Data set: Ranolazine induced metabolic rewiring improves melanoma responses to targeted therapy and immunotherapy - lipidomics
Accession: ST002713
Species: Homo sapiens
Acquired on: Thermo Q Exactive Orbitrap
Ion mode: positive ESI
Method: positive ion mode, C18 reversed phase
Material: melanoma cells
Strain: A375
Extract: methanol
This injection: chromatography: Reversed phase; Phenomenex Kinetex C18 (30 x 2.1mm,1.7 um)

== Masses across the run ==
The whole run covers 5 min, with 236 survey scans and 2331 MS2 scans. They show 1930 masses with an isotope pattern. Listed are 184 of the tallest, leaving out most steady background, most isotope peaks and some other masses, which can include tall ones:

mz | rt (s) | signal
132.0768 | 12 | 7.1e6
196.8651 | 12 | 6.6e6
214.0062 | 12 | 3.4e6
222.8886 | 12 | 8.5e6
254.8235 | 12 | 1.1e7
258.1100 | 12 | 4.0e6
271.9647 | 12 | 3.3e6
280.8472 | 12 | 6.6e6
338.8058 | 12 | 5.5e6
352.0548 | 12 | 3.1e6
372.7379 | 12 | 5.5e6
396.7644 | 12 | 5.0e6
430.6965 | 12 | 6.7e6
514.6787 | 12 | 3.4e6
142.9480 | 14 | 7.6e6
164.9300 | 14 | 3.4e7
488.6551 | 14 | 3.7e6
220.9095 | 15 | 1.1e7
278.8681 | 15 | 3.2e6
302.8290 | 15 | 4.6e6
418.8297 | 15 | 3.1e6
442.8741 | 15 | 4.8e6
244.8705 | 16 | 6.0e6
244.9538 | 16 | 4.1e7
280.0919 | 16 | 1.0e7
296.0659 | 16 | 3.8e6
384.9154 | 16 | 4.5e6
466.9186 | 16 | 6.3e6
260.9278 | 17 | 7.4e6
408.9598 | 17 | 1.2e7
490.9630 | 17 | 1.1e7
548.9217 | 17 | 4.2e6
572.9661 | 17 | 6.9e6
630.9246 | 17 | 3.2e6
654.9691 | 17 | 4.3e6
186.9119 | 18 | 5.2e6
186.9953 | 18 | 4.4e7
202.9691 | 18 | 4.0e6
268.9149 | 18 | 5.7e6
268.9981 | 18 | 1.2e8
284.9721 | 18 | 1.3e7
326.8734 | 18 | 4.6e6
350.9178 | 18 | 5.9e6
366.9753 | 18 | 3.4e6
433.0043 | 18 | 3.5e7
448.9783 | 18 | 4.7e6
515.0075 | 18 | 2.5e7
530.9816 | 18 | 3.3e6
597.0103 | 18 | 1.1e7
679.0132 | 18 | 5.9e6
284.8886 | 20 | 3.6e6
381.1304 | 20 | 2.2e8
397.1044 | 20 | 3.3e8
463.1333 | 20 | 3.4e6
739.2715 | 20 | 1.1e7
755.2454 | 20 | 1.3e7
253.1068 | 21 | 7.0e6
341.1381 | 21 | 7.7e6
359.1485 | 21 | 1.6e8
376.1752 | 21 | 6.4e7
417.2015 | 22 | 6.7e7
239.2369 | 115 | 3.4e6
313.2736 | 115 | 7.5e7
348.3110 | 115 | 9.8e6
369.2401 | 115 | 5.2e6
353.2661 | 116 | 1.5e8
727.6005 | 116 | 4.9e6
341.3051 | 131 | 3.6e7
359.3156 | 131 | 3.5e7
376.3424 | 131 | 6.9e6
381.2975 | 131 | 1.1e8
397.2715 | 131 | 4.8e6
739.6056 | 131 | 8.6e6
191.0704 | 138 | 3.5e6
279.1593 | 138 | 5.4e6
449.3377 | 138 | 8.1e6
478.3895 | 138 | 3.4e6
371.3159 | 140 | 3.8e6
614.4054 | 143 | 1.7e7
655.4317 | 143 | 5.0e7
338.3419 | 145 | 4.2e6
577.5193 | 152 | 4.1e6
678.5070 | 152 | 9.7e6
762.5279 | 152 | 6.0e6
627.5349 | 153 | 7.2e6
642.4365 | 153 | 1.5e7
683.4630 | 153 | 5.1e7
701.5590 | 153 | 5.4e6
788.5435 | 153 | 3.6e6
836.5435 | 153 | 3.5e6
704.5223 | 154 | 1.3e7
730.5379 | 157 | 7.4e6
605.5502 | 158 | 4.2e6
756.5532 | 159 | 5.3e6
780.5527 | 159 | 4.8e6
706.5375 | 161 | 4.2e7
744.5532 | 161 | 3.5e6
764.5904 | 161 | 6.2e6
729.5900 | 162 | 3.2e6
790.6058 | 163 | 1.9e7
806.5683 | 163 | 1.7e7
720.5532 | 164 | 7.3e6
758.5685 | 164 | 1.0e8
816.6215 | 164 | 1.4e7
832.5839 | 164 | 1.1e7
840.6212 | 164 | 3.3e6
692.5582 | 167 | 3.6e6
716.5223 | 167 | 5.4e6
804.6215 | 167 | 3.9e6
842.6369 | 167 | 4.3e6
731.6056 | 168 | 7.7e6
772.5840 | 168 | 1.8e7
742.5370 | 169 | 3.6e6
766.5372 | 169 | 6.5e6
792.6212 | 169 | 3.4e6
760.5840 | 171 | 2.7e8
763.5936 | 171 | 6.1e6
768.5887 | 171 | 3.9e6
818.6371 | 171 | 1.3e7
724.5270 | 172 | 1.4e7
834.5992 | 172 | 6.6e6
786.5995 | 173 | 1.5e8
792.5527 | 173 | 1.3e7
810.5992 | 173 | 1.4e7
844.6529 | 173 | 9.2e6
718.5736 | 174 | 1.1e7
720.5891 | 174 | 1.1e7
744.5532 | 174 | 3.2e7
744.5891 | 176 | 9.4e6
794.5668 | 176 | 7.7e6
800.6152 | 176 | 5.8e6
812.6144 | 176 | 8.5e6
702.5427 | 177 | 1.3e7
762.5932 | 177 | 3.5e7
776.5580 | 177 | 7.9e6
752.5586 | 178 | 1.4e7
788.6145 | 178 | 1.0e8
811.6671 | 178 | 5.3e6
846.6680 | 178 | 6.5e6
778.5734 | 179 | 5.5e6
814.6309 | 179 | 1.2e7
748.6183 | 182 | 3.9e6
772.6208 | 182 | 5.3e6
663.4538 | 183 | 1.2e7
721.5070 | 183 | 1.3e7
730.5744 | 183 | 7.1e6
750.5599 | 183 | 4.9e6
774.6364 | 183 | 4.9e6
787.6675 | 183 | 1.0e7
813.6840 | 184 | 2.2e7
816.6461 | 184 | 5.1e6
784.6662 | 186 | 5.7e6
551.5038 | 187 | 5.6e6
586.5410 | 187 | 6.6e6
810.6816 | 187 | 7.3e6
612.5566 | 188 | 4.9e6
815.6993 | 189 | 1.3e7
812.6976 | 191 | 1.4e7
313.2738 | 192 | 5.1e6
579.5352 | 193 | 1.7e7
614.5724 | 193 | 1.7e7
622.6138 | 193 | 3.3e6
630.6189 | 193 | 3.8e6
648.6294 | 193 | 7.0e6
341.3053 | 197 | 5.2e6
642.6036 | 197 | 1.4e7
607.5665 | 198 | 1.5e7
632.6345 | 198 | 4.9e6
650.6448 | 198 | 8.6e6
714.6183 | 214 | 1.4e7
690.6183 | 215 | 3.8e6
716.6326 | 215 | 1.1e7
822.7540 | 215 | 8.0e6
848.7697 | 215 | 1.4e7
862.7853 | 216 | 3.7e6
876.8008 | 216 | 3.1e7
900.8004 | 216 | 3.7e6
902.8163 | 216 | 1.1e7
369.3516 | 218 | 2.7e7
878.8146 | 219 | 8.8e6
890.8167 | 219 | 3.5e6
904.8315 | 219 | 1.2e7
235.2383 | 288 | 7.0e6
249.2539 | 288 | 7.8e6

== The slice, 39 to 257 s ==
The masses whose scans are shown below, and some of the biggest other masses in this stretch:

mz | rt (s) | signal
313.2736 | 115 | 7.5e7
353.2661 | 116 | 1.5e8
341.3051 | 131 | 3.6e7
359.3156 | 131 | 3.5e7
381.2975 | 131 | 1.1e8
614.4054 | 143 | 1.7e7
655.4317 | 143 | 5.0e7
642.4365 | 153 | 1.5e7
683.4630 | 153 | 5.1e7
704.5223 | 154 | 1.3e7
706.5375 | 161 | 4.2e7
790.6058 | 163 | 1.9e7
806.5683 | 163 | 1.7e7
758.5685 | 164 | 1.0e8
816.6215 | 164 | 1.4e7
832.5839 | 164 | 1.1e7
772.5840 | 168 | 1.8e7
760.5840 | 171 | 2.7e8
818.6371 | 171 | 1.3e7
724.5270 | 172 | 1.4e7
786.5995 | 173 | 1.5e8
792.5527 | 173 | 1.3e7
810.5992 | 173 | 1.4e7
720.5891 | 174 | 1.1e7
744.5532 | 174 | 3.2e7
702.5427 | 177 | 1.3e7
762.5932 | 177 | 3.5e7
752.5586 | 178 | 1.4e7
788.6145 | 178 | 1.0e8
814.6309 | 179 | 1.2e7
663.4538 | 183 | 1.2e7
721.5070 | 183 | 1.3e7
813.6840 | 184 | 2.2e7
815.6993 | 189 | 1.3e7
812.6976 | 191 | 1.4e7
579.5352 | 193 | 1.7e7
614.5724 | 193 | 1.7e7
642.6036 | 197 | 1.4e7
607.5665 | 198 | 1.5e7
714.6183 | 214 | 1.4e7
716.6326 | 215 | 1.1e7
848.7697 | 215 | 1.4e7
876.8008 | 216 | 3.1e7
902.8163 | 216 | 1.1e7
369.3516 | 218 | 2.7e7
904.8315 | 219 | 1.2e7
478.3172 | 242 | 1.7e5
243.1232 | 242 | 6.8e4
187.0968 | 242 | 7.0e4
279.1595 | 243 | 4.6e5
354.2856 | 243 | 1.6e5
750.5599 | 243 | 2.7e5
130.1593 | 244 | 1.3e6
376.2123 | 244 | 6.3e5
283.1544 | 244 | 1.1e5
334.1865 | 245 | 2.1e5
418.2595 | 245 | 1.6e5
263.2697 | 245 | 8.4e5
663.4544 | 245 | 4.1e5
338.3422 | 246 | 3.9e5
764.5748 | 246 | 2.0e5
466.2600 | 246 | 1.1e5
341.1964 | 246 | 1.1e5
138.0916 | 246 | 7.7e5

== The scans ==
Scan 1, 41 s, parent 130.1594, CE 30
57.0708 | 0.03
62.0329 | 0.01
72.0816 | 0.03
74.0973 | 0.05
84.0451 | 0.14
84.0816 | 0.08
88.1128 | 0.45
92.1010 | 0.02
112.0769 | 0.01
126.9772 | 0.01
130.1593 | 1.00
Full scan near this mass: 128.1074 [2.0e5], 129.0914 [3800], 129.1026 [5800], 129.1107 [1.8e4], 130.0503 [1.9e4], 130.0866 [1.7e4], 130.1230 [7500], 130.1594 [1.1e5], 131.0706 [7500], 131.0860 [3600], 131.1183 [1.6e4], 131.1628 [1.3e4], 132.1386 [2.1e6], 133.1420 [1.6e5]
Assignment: Composition C8H20N+; not identified further. Likely class: Organonitrogen compounds.
Annotated peaks:
- 57.0708 = C4H9+
- 72.0816 = C4H10N+
- 74.0973 = C4H12N+
- 88.1128 = C5H14N+
- 130.1593 = precursor

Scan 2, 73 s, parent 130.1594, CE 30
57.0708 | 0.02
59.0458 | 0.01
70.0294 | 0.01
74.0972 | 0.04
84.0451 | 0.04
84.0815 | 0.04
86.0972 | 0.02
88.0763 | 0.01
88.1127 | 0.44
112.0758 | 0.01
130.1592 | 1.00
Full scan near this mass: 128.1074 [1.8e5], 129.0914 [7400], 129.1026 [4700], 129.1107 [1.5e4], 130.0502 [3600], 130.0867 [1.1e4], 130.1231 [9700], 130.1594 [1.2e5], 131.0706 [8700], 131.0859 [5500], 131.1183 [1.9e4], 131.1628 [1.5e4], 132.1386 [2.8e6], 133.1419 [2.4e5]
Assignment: Composition C8H20N+; not identified further. Likely class: Organonitrogen compounds.
Annotated peaks:
- 57.0708 = C4H9+
- 74.0972 = C4H12N+
- 86.0972 = C5H12N+
- 88.1127 = C5H14N+
- 130.1592 = precursor

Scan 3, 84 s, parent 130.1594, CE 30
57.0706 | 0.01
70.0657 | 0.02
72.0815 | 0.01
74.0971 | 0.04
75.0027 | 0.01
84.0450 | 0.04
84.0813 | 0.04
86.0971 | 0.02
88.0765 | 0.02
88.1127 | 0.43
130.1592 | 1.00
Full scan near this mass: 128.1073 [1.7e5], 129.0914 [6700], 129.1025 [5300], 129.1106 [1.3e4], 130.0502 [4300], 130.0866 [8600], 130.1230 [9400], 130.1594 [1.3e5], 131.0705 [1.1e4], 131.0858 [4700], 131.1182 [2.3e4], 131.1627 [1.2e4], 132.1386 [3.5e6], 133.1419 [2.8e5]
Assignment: Composition C8H20N+; not identified further. Likely class: Organonitrogen compounds.
Annotated peaks:
- 74.0971 = C4H12N+
- 88.1127 = C5H14N+
- 130.1592 = precursor

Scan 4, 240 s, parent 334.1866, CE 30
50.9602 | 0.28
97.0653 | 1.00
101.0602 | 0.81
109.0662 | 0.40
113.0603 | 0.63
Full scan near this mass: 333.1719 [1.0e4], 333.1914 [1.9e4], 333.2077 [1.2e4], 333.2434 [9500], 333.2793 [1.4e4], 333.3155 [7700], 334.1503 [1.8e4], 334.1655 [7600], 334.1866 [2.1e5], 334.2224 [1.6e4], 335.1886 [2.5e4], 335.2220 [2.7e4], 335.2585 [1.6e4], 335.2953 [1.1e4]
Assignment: Ion formula probably C15H28NO7+. This scan alone may not settle the call.
Annotated peaks:
- 97.0653 = C6H9O+
- 101.0602 = C5H9O2+
- 109.0662 = C7H9O+
- 113.0603 = C6H9O2+

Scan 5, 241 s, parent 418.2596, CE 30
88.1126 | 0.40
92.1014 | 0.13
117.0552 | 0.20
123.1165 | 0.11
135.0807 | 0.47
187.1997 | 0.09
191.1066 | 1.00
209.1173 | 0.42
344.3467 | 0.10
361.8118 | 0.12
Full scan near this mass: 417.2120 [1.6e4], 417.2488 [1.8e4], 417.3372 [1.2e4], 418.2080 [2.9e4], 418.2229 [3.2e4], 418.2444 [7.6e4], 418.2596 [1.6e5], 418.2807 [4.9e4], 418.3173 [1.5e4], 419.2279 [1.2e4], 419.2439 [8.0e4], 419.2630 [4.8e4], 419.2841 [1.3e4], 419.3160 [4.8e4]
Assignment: Ion formula probably C24H36NO5+. This scan alone may not settle the call. The spectrum may be mixed.

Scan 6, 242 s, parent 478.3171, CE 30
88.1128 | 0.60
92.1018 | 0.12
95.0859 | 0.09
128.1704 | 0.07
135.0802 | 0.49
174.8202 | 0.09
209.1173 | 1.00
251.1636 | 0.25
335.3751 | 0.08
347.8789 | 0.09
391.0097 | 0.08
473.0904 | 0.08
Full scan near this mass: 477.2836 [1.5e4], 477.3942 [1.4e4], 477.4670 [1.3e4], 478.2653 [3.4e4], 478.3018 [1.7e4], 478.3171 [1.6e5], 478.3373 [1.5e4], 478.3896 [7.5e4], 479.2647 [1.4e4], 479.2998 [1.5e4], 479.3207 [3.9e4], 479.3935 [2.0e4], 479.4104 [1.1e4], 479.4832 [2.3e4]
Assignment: Ion formula probably C27H44NO6+. The call may need more than this one scan. The spectrum may be mixed.

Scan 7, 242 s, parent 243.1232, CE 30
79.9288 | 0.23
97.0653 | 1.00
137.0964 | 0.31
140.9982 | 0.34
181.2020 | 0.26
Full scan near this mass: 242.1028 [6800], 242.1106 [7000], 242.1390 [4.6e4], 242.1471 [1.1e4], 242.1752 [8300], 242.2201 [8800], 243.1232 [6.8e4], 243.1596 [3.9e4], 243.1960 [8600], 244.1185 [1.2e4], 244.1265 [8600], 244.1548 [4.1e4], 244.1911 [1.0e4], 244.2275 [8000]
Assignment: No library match. No confident formula. Precursor loses C6H10O4 to 97.0653. Fragments with one fitting formula: 97.0653 C6H9O+.

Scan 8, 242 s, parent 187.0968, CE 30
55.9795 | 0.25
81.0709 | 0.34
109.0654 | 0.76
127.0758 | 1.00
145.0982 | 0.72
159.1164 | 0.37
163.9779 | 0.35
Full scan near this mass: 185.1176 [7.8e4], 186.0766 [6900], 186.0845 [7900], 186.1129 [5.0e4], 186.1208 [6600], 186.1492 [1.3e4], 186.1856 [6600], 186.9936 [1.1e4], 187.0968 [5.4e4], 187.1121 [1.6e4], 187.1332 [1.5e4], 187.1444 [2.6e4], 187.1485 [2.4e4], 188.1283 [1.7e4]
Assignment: Ion formula probably C9H15O4+. The spectrum may be mixed.
Annotated peaks:
- 81.0709 = C6H9+
- 109.0654 = C7H9O+
- 127.0758 = C7H11O2+

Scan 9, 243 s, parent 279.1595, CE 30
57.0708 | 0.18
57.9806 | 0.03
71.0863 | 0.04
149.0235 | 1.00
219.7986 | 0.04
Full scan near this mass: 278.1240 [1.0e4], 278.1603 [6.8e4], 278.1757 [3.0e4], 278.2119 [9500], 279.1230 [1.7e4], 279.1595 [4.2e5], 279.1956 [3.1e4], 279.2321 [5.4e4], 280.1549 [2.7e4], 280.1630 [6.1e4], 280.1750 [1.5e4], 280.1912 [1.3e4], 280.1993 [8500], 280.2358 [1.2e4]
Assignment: Tentatively Diisobutyl phthalate, CC(C)COC(=O)c1ccccc1C(=O)OCC(C)C or a related isomer (C16H22O4, [M+H]+).
Annotated peaks:
- 57.0708 = C4H9+
- 149.0235 = C8H5O3+

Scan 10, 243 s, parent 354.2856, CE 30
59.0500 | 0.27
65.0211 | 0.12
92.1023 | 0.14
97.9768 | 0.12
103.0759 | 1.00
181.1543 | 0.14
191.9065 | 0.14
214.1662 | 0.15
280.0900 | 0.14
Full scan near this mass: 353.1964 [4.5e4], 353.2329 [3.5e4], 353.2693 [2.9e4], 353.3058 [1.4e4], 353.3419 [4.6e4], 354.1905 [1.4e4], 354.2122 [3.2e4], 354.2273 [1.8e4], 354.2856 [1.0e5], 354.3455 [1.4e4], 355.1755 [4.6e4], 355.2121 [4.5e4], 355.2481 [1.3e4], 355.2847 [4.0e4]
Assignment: C17H40NO6+; most likely C17H36O6 as [M+NH4]+. No structure assigned. Likely class: Organooxygen compounds. This scan alone may not settle the call. The spectrum may be mixed.
Annotated peaks:
- 59.0500 = C3H7O+
- 103.0759 = C5H11O2+
Possible structures for C17H36O6 [M+NH4]+ (probability):
- CCCCOCCOCCOCOCCOCCOCCCC 38%
- none of these 62%

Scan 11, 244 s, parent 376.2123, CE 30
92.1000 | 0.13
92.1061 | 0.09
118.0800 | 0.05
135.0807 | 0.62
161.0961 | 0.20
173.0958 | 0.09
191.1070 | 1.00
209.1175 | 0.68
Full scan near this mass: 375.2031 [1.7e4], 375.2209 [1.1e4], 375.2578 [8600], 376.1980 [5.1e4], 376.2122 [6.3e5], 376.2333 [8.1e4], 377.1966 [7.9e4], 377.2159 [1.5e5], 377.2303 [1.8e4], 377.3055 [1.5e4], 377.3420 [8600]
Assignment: [M+NH4]+, C21H26O5, CC(C)(c1ccc(OCC(O)CO)cc1)c1ccc(OCC2CO2)cc1, Bisphenol A (2,3-dihydroxypropyl) glycidyl ether [level 2].
Annotated peaks:
- 135.0807 = C9H11O+
- 161.0961 = C11H13O+
- 191.1070 = C12H15O2+ (*C(C)(C)c1ccc(OCC2CO2)cc1)
- 209.1175 = C12H17O3+ (*C(C)(C)c1ccc(OCC(O)CO)cc1)

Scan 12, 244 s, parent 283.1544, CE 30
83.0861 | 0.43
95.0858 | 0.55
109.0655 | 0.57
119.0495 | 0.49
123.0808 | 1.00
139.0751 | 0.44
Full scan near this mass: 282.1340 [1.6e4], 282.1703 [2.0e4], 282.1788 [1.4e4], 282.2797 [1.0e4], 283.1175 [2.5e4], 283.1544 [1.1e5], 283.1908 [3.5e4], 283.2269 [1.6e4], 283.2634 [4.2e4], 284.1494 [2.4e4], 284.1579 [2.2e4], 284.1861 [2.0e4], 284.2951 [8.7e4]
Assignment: Composition C15H23O5+; not identified further.
Annotated peaks:
- 83.0861 = C6H11+
- 95.0858 = C7H11+
- 109.0655 = C7H9O+
- 119.0495 = C8H7O+
- 123.0808 = C8H11O+

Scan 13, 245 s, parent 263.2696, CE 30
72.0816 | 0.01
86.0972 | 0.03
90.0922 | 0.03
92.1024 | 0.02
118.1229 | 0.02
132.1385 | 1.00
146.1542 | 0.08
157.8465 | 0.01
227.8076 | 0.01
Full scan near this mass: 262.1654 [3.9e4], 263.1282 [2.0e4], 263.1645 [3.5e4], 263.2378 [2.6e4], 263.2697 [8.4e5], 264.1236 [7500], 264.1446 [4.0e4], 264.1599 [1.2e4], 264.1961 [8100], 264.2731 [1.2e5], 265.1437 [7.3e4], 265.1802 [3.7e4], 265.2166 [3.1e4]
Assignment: Possibly a dimer of the ion at 132.1385. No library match. No confident formula. Fragments with one fitting formula: 146.1542 C8H20NO+, 132.1385 C7H18NO+.

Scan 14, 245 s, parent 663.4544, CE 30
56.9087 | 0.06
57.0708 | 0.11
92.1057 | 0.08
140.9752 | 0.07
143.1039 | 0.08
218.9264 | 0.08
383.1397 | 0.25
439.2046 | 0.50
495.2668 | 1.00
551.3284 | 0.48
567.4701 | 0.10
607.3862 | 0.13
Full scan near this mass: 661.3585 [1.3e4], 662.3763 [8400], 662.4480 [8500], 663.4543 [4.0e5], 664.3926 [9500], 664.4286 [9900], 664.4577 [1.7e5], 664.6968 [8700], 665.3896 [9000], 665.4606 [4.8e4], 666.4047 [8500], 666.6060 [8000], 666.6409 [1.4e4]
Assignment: Tentatively Tris(2,4-di-tert-butylphenyl)phosphate, CC(C)(C)c1ccc(OP(=O)(Oc2ccc(C(C)(C)C)cc2C(C)(C)C)Oc2ccc(C(C)(C)C)cc2C(C)(C)C)c(C(C)(C)C)c1 (C42H63O4P, [M+H]+). Likely class: Organic phosphoric acids and derivatives. This scan alone may not settle the call.
Annotated peaks:
- 57.0708 = C4H9+
- 439.2046 = C26H32O4P+
- 495.2668 = C30H40O4P+
Possible structures for C42H63O4P [M+H]+ (probability):
- Tris(2,4-di-tert-butylphenyl)phosphate, CC(C)(C)c1ccc(OP(=O)(Oc2ccc(C(C)(C)C)cc2C(C)(C)C)Oc2ccc(C(C)(C)C)cc2C(C)(C)C)c(C(C)(C)C)c1 58%
- none of these 42%

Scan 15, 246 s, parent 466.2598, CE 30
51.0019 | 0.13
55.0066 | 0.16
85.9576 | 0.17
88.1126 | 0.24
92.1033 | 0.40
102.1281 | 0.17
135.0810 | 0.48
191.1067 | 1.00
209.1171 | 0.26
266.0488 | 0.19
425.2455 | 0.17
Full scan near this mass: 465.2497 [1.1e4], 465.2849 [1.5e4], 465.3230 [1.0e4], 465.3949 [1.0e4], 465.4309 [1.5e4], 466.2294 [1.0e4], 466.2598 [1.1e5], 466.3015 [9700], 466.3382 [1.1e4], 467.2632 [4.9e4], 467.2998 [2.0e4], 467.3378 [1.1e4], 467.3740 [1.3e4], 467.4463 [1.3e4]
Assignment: Ion formula probably C28H36NO5+. This scan alone may not settle the call.

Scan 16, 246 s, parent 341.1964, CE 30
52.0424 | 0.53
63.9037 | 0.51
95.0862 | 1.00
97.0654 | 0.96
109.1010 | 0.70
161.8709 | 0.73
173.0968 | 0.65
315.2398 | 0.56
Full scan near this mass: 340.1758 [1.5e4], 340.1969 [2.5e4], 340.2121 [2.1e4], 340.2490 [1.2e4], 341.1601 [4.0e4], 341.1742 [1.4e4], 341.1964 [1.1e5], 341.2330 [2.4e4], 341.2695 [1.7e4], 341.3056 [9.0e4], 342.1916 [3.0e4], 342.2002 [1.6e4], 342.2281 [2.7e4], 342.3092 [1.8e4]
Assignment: Ion formula probably C18H29O6+. The call may need more than this one scan. The spectrum may be mixed.
Annotated peaks:
- 95.0862 = C7H11+
- 97.0654 = C6H9O+
- 109.1010 = C8H13+
- 173.0968 = C12H13O+

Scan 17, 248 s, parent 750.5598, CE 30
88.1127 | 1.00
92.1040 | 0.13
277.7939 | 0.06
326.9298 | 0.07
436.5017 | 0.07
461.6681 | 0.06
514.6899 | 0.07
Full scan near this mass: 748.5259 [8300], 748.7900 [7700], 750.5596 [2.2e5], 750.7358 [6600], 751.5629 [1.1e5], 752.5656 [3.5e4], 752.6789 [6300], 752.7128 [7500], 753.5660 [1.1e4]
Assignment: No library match. Ranked ion formulas (unconfirmed): C54H72NO+, score 0.09. Fragments with one fitting formula: 88.1127 C5H14N+.

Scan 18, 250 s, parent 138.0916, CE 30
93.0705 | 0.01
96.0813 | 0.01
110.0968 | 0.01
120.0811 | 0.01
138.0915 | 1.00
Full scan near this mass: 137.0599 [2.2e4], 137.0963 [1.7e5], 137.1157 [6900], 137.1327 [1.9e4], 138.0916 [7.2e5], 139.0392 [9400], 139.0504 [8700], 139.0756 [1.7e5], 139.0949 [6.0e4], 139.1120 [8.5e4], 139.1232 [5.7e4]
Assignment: Composition C8H12NO+; not identified further.
Annotated peaks:
- 93.0705 = C7H9+
- 96.0813 = C6H10N+
- 110.0968 = C7H12N+
- 120.0811 = C8H10N+
- 138.0915 = precursor

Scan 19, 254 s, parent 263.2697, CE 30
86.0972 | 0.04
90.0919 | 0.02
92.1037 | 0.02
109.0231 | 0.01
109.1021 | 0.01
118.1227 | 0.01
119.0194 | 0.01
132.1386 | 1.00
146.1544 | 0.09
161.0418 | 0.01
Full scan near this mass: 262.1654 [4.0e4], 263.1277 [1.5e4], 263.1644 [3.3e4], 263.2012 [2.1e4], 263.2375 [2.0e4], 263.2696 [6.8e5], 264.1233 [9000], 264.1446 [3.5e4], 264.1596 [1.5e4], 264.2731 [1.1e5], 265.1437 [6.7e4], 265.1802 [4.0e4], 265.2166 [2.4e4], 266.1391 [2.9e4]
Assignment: Possibly a dimer of the ion at 132.1386. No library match. No confident formula. Fragments with one fitting formula: 146.1544 C8H20NO+, 132.1386 C7H18NO+.

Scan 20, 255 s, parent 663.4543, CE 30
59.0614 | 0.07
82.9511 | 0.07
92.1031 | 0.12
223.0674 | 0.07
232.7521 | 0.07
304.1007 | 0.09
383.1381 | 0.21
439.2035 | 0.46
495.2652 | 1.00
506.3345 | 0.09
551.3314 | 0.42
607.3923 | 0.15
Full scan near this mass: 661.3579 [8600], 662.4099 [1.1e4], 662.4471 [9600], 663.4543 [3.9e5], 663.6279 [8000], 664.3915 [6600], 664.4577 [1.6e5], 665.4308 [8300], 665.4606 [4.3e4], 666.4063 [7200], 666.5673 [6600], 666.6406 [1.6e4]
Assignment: Composition C42H64O4P+; not identified further. This scan alone may not settle the call.

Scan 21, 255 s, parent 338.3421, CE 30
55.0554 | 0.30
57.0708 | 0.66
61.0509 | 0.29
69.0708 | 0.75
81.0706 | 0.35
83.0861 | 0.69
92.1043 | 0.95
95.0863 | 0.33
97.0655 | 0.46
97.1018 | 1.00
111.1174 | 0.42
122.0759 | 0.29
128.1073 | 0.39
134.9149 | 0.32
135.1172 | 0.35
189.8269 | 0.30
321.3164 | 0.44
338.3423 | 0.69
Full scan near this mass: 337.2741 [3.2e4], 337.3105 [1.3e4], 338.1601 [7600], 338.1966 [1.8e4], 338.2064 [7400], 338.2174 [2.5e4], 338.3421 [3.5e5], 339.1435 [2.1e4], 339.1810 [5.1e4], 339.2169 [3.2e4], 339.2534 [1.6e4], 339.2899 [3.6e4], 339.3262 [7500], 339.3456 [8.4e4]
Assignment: A weak lead: FA 22:1 amide, C22H43NO, [M+H]+.
Annotated peaks:
- 55.0554 = C4H7+
- 57.0708 = C4H9+
- 69.0708 = C5H9+
- 81.0706 = C6H9+
- 83.0861 = C6H11+
- 95.0863 = C7H11+
- 97.0655 = C6H9O+
- 97.1018 = C7H13+
- 111.1174 = C8H15+
- 128.1073 = C7H14NO+
- 135.1172 = C10H15+
- 321.3164 = C22H41O+
- 338.3423 = precursor

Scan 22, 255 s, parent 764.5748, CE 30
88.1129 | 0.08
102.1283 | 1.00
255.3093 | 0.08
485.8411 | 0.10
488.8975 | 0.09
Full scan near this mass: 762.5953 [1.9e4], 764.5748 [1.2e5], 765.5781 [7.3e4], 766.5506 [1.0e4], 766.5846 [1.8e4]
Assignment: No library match. No confident formula. Fragments with one fitting formula: 102.1283 C6H16N+, 88.1129 C5H14N+.

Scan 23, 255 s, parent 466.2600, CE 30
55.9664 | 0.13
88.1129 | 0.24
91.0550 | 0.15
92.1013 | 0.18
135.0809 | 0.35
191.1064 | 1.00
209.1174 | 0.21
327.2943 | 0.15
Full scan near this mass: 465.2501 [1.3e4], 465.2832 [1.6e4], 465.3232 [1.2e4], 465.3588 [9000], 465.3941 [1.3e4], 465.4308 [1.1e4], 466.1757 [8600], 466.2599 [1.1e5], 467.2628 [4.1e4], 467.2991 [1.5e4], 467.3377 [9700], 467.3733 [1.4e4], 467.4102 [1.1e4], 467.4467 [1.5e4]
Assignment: Ion formula probably C28H36NO5+. This scan alone may not settle the call.

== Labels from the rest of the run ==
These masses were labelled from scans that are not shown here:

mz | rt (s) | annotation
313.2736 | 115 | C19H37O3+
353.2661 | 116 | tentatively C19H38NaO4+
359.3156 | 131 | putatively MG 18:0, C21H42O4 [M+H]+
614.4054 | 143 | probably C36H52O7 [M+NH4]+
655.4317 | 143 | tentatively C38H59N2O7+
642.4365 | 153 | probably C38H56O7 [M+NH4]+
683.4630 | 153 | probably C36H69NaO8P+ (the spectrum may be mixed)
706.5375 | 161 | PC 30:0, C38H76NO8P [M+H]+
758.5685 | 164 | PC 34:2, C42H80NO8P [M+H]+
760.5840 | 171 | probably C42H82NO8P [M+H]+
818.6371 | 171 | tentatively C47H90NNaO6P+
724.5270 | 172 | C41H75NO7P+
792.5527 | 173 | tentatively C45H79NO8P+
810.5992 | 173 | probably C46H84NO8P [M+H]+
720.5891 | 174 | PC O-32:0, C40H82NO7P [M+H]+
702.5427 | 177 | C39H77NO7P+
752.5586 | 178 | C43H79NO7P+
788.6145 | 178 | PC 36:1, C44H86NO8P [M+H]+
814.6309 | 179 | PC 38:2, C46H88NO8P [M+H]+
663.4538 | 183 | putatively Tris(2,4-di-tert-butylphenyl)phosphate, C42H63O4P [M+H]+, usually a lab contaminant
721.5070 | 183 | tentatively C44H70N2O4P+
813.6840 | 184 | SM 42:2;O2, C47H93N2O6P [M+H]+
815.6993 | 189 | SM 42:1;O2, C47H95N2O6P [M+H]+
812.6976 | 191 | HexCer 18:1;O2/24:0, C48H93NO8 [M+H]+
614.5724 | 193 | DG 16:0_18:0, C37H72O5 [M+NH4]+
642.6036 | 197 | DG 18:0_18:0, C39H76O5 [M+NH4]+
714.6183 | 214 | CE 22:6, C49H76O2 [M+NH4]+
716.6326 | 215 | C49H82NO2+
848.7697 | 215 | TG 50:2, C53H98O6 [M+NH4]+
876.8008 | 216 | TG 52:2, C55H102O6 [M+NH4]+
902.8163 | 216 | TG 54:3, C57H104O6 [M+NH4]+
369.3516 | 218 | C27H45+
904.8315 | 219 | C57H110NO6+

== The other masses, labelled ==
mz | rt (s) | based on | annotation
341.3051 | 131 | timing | probably [M+H-H2O]+ of the molecule that gives 359.3156 (putatively MG 18:0)
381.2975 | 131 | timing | probably [M+Na]+ of the molecule that gives 359.3156 (putatively MG 18:0)
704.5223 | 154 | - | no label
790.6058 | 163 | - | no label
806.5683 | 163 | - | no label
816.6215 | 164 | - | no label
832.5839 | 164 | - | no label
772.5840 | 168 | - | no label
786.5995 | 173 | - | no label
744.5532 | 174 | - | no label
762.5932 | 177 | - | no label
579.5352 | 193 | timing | probably [M+H-H2O]+ of the molecule that gives 614.5724 (DG 16:0_18:0)
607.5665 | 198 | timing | probably [M+H-H2O]+ of the molecule that gives 642.6036 (DG 18:0_18:0)
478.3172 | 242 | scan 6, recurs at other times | tentatively C27H44NO6+ (the spectrum may be mixed) (perhaps background, or a peak's tail)
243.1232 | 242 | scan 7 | no label
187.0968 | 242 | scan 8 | tentatively C9H15O4+ (the spectrum may be mixed)
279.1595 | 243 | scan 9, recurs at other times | tentatively Diisobutyl phthalate or an isomer, C16H22O4 [M+H]+, usually a lab contaminant (perhaps background, or a peak's tail)
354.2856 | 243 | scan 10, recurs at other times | probably C17H36O6 [M+NH4]+ (the spectrum may be mixed) (perhaps background, or a peak's tail)
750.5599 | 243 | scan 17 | no label
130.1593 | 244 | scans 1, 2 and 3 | C8H20N+
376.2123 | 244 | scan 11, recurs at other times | putatively Bisphenol A (2,3-dihydroxypropyl) glycidyl ether, C21H26O5 [M+NH4]+, usually a lab contaminant (perhaps background, or a peak's tail)
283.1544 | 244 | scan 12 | C15H23O5+
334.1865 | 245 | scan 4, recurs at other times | tentatively C15H28NO7+ (perhaps background, or a peak's tail)
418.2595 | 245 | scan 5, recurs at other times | tentatively C24H36NO5+ (the spectrum may be mixed) (perhaps background, or a peak's tail)
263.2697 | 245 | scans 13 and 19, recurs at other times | no label (perhaps background, or a peak's tail)
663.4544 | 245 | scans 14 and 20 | tentatively Tris(2,4-di-tert-butylphenyl)phosphate, C42H63O4P [M+H]+, usually a lab contaminant
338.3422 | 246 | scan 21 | tentatively FA 22:1 amide, C22H43NO [M+H]+, usually a lab contaminant
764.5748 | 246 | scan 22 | no label
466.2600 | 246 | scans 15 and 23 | tentatively C28H36NO5+
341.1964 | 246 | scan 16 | tentatively C18H29O6+ (the spectrum may be mixed)
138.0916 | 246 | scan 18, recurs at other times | C8H12NO+ (perhaps background, or a peak's tail)

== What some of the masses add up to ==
- At 131 s, 3 masses probably come from one molecule, putatively MG 18:0 (C21H42O4): 359.3156 [M+H]+, 381.2975 [M+Na]+ and 341.3051 [M+H-H2O]+.
- At 193 s, 2 masses probably come from one molecule, DG 16:0_18:0 (C37H72O5): 614.5724 [M+NH4]+ and 579.5352 [M+H-H2O]+.
- At 197 s, 2 masses probably come from one molecule, DG 18:0_18:0 (C39H76O5): 642.6036 [M+NH4]+ and 607.5665 [M+H-H2O]+.